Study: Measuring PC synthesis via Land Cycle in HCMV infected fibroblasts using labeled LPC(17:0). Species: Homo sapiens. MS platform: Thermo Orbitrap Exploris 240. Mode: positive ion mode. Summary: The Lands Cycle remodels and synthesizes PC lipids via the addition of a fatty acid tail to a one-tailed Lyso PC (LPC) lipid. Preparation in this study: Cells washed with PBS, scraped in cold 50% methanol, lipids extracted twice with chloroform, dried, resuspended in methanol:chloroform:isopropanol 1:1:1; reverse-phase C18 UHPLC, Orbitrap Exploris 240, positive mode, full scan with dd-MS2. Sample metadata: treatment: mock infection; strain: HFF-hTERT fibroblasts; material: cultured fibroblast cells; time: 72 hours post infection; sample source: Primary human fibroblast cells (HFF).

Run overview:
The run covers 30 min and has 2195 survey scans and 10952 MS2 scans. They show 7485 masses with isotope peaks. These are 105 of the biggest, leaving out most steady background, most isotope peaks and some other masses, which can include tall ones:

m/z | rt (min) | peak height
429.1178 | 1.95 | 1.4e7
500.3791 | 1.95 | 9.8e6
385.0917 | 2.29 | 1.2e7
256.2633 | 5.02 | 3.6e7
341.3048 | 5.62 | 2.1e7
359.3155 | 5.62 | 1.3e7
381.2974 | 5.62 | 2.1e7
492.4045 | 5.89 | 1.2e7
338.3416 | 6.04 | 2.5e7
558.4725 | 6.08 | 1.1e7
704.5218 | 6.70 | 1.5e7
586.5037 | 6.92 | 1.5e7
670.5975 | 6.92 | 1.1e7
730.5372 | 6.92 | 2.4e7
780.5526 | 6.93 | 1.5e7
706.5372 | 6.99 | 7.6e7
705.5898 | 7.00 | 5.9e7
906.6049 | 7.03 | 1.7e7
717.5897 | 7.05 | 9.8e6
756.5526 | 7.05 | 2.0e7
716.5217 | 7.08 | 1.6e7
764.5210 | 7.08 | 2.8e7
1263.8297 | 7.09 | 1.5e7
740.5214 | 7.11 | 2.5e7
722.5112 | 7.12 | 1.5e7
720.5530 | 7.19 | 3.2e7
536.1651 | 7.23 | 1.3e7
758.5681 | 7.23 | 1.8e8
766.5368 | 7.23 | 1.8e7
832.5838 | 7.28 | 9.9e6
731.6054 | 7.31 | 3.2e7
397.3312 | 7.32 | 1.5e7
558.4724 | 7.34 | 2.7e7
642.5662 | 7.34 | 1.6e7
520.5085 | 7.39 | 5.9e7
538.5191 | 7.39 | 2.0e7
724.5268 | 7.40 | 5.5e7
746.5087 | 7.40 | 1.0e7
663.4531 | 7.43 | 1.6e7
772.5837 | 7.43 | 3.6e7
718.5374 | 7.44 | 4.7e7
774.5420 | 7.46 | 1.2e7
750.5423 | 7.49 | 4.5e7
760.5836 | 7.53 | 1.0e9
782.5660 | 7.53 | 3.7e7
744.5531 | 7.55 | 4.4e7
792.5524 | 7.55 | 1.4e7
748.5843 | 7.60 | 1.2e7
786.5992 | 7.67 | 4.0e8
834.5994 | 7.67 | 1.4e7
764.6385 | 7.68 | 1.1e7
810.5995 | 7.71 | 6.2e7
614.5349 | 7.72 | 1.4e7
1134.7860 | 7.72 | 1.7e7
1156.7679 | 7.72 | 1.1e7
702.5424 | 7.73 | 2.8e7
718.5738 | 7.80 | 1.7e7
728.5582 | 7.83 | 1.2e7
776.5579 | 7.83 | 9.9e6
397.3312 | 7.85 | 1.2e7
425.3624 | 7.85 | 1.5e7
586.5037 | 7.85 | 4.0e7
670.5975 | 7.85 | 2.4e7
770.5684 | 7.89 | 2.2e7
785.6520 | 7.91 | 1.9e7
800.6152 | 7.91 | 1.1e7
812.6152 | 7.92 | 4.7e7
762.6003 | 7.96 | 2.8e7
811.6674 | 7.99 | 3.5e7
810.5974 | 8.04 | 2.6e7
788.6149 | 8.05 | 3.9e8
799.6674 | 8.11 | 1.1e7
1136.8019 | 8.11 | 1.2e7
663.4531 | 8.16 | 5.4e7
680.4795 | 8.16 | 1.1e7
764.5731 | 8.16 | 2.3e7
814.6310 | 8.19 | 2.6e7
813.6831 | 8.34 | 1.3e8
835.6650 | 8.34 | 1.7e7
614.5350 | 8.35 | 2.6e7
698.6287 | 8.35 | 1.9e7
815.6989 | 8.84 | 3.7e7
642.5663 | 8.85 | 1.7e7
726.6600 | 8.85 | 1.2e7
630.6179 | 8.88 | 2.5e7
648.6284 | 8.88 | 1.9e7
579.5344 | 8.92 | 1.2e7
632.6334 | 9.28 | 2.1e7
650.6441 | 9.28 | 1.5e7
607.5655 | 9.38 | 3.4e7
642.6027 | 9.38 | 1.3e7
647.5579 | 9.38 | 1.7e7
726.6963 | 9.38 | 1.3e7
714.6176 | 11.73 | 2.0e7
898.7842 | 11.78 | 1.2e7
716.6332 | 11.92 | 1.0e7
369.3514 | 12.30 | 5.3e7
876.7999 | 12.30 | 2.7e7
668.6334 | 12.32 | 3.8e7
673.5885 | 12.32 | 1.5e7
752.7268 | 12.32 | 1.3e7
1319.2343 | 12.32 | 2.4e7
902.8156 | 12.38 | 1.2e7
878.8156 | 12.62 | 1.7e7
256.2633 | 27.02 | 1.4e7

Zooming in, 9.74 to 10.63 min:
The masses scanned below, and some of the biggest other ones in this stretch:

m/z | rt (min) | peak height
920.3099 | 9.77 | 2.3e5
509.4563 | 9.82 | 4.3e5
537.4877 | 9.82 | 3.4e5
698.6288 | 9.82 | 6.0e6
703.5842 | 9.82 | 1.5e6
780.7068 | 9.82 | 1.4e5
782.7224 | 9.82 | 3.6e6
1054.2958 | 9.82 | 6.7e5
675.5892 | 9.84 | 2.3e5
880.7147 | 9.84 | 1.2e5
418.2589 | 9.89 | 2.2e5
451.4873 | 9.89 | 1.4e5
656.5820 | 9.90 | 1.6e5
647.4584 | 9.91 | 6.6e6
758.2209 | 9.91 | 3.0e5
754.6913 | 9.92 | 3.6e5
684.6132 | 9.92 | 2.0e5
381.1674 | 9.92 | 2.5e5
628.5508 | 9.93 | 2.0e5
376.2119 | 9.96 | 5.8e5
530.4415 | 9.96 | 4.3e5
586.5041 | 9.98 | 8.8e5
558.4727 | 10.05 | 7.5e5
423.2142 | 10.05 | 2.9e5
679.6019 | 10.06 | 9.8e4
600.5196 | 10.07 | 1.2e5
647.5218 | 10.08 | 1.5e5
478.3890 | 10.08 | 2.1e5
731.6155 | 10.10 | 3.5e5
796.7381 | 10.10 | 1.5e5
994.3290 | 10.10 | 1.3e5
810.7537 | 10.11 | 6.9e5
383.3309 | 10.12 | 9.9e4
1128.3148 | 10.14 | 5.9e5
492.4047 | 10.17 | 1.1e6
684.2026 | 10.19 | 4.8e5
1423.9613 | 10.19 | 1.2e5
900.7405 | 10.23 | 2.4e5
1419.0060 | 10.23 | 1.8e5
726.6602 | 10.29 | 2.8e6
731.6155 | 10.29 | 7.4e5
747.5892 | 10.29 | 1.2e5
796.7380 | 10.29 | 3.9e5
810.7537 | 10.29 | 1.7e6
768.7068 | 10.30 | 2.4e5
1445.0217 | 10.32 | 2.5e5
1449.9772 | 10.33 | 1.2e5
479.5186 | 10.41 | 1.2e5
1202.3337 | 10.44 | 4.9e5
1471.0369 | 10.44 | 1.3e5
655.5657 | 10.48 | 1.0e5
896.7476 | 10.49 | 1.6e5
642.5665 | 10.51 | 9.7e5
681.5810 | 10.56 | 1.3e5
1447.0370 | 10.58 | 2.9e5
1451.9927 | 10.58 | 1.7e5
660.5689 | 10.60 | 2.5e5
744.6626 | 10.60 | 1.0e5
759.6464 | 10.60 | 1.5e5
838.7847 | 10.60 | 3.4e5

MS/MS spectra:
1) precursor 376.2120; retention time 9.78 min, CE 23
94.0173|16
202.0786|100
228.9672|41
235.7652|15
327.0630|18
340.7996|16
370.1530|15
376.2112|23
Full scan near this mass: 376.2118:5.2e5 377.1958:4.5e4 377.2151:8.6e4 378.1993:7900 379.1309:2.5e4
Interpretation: Ion formula probably C21H30NO5+. This scan alone may not settle the call.

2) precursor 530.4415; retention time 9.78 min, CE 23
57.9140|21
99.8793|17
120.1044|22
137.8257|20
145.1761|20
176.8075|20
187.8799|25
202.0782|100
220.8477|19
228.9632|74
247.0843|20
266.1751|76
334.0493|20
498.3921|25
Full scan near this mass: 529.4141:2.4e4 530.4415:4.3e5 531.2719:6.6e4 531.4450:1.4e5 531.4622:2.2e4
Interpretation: Ion formula probably C30H60NO6+. This scan alone may not settle the call. Much of the strong signal is not assigned to this ion.

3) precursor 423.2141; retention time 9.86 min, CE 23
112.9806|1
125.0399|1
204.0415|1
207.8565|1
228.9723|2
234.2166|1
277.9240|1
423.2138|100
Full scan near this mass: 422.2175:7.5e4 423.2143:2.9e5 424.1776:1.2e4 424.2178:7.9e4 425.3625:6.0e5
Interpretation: Ion formula probably C24H32NaO5+. Another ion of the same compound would help confirm this.

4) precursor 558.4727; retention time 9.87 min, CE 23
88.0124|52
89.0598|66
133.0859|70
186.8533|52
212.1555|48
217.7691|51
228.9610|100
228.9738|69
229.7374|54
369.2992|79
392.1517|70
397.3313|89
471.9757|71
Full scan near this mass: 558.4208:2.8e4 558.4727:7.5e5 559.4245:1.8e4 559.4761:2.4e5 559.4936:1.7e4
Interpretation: Composition C32H64NO6+; not identified further. This scan alone may not settle the call. Much of the strong signal is not assigned to this ion.

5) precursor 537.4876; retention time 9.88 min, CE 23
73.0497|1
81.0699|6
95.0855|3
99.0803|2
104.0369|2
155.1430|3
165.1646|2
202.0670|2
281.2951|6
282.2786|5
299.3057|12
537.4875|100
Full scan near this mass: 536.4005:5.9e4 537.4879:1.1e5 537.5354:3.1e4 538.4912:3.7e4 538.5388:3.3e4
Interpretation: Composition C34H65O4+; not identified further. This scan alone may not settle the call.

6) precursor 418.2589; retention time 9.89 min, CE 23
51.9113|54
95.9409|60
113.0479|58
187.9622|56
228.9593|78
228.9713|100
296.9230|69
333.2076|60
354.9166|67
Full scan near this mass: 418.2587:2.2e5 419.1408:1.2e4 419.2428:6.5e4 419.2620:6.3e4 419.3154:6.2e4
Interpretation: Ion formula probably C24H36NO5+. This scan alone may not settle the call. Much of the strong signal is not assigned to this ion.

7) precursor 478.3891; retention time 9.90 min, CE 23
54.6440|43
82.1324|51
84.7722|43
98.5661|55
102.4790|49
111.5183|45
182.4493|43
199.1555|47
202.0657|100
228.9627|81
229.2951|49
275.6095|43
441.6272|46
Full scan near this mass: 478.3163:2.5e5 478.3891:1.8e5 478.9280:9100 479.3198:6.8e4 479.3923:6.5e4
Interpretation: Ion formula probably C29H52NO4+. This scan alone may not settle the call. Much of the strong signal is not assigned to this ion. The spectrum may be mixed.

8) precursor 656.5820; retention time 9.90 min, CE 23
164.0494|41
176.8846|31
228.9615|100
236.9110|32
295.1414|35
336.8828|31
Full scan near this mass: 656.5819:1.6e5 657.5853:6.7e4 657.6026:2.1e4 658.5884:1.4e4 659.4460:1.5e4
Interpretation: Ion formula probably C39H78NO6+. This scan alone may not settle the call. Much of the strong signal is not assigned to this ion.

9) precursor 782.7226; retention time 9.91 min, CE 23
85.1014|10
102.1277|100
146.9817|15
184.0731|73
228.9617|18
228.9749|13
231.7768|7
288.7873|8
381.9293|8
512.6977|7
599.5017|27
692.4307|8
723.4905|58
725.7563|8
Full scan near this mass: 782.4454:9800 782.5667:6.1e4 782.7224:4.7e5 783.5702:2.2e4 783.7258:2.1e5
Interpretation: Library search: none. No formula scored well.

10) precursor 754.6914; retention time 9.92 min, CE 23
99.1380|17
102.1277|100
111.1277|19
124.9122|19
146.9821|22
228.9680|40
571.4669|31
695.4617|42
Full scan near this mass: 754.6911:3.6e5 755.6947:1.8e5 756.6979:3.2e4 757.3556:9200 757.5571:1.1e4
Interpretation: Composition C46H92NO6+; not identified further.

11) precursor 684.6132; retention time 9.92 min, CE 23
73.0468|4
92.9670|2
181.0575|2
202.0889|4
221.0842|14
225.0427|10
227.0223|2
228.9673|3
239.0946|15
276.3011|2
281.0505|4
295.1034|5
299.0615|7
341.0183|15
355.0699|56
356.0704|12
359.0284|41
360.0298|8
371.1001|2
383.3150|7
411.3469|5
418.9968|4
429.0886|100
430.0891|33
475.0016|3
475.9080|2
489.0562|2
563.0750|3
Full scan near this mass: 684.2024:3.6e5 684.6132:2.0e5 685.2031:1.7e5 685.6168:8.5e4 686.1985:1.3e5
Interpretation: Likely siloxane background ion. The spectrum may be mixed.

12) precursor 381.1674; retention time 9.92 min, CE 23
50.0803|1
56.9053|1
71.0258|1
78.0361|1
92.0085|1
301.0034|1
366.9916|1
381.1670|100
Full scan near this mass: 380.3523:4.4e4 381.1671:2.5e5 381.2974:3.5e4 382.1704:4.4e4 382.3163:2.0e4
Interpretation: Ion formula probably C21H26NaO5+. Another ion of the same compound would help confirm this.

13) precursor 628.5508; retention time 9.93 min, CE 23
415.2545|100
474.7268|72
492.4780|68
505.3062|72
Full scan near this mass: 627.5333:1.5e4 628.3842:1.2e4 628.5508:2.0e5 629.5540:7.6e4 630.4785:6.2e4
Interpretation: Ion formula probably C37H74NO6+. Much of the strong signal is not assigned to this ion.

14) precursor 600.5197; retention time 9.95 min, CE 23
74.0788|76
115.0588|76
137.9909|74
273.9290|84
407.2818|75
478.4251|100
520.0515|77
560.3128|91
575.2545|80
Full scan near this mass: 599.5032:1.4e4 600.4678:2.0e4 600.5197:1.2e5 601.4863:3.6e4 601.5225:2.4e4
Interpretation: Ion formula probably C35H70NO6+. This scan alone may not settle the call. Much of the strong signal is not assigned to this ion.

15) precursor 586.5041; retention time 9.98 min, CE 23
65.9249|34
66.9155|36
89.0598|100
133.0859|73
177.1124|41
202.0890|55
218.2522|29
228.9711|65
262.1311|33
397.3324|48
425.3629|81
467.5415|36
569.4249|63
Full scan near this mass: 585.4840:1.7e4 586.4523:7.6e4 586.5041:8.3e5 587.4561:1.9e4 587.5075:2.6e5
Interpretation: Composition C34H68NO6+; not identified further. This scan alone may not settle the call.

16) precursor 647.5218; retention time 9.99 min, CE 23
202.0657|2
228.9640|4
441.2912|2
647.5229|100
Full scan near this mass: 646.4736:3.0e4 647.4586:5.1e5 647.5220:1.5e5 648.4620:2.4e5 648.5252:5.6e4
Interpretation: Ion formula probably C38H72NaO6+. Another ion of the same compound would help confirm this. The spectrum may be mixed.

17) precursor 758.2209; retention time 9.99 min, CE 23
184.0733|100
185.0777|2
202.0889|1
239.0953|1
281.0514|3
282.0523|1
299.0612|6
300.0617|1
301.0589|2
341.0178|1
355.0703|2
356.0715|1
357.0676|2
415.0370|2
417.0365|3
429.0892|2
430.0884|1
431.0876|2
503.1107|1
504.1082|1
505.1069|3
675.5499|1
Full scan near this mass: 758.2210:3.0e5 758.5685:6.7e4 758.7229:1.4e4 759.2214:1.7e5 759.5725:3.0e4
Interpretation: Likely siloxane background ion. This scan alone may not settle the call.

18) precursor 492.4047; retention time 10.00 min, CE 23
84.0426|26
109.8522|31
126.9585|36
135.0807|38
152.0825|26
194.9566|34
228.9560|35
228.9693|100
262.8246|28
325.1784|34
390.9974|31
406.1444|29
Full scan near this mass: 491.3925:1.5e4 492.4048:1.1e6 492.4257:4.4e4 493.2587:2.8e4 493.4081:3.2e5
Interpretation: Ion formula probably C30H54NO4+. This scan alone may not settle the call. Much of the strong signal is not assigned to this ion.

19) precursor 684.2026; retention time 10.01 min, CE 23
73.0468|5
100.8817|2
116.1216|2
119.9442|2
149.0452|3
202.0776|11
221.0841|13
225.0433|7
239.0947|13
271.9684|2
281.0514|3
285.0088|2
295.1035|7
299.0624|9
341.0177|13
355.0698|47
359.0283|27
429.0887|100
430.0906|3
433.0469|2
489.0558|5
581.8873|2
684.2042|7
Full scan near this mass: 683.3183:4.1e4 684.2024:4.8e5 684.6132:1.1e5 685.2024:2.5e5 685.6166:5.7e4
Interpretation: Likely siloxane background ion.

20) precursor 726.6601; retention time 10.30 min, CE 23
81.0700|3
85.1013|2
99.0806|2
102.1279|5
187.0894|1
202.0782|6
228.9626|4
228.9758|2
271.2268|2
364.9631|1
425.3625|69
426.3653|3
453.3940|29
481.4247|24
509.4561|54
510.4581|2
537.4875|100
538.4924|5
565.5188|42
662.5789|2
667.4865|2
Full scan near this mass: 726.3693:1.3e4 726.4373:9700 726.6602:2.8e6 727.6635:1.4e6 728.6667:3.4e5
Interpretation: Ion formula probably C44H88NO6+.
Peak formulas, by exact mass:
- 565.5188 C36H69O4+ (C8H19NO2 lost)
- 537.4875 C34H65O4+ (C10H23NO2 lost)
- 509.4561 C32H61O4+
- 481.4247 C30H57O4+
- 453.3940 C28H53O4+
- 425.3625 C26H49O4+

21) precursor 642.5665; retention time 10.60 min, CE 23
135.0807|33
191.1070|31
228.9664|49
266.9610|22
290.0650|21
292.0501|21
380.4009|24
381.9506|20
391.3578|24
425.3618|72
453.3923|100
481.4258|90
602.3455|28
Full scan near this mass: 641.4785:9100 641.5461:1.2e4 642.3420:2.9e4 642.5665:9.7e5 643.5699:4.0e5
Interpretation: Likely formula C38H72O6 ([M+NH4]+, ion C38H76NO6+). Class: Glycerolipids.
Peak formulas, by exact mass:
- 481.4258 C30H57O4+ (C8H19NO2 lost)
- 453.3923 C28H53O4+ (C10H23NO2 lost)
- 425.3618 C26H49O4+
- 191.1070 C12H15O2+
- 135.0807 C9H11O+

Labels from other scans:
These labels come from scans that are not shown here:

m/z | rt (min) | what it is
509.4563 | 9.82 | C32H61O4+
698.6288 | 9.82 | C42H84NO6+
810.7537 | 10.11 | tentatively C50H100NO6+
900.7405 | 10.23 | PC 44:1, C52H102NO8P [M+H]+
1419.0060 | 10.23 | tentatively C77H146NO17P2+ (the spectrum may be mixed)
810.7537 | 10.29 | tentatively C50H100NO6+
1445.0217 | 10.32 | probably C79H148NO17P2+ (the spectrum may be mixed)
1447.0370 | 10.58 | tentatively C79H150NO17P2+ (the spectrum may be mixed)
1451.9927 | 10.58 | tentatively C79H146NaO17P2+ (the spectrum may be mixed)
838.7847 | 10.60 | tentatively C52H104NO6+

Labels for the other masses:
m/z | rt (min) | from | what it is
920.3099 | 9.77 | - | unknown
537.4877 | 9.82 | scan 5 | probably C34H65O4+
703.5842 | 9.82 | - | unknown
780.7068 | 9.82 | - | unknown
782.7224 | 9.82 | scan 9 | unknown
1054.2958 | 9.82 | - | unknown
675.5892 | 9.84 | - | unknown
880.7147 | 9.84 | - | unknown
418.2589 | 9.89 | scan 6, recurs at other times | tentatively C24H36NO5+ (the spectrum may be mixed) (perhaps background, or a peak's tail)
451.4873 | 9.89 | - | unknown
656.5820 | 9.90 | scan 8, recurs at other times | tentatively C39H78NO6+ (the spectrum may be mixed) (perhaps background, or a peak's tail)
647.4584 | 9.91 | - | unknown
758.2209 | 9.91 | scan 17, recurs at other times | probably a siloxane background ion (perhaps background, or a peak's tail)
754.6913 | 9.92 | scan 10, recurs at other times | probably C46H92NO6+ (perhaps background, or a peak's tail)
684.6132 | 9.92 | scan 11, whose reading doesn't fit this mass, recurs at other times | unknown (perhaps background, or a peak's tail)
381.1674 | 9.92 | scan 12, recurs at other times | tentatively C21H26NaO5+ (perhaps background, or a peak's tail)
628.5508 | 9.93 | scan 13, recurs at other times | tentatively C37H74NO6+ (the spectrum may be mixed) (perhaps background, or a peak's tail)
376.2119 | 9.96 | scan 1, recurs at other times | tentatively C21H30NO5+ (perhaps background, or a peak's tail)
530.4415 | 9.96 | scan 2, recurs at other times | tentatively C30H60NO6+ (the spectrum may be mixed) (perhaps background, or a peak's tail)
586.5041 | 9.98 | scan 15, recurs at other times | probably C34H68NO6+ (perhaps background, or a peak's tail)
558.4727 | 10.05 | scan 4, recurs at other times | probably C32H64NO6+ (the spectrum may be mixed) (perhaps background, or a peak's tail)
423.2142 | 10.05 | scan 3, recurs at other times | tentatively C24H32NaO5+ (perhaps background, or a peak's tail)
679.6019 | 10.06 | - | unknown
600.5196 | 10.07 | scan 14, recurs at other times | tentatively C35H70NO6+ (the spectrum may be mixed) (perhaps background, or a peak's tail)
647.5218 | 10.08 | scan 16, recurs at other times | tentatively C38H72NaO6+ (the spectrum may be mixed) (perhaps background, or a peak's tail)
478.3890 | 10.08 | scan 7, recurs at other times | tentatively C29H52NO4+ (the spectrum may be mixed) (perhaps background, or a peak's tail)
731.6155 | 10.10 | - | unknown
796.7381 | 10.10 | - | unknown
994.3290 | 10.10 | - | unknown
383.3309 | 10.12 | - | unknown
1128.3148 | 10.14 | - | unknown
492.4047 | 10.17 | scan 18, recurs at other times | tentatively C30H54NO4+ (the spectrum may be mixed) (perhaps background, or a peak's tail)
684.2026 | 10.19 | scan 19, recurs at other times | probably a siloxane background ion (perhaps background, or a peak's tail)
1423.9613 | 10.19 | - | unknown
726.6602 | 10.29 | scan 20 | tentatively C44H88NO6+, which with 731.6155 and 747.5892 fits [M+NH4]+ of C44H84O6
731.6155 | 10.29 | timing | probably [M+Na]+ of the molecule that gives 726.6602 (tentatively C44H84O6)
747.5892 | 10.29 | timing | probably [M+K]+ of the molecule that gives 726.6602 (tentatively C44H84O6)
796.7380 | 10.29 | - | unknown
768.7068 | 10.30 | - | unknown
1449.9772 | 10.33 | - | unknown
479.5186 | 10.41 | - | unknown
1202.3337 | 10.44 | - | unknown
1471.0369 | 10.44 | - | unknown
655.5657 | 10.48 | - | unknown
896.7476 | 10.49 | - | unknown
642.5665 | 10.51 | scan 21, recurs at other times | probably C38H72O6 [M+NH4]+ (perhaps background, or a peak's tail)
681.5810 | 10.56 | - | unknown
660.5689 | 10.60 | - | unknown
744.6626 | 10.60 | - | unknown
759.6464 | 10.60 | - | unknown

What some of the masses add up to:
- At 10.29 min, 3 masses probably come from one molecule, C44H84O6: 726.6602 [M+NH4]+, 731.6155 [M+Na]+ and 747.5892 [M+K]+.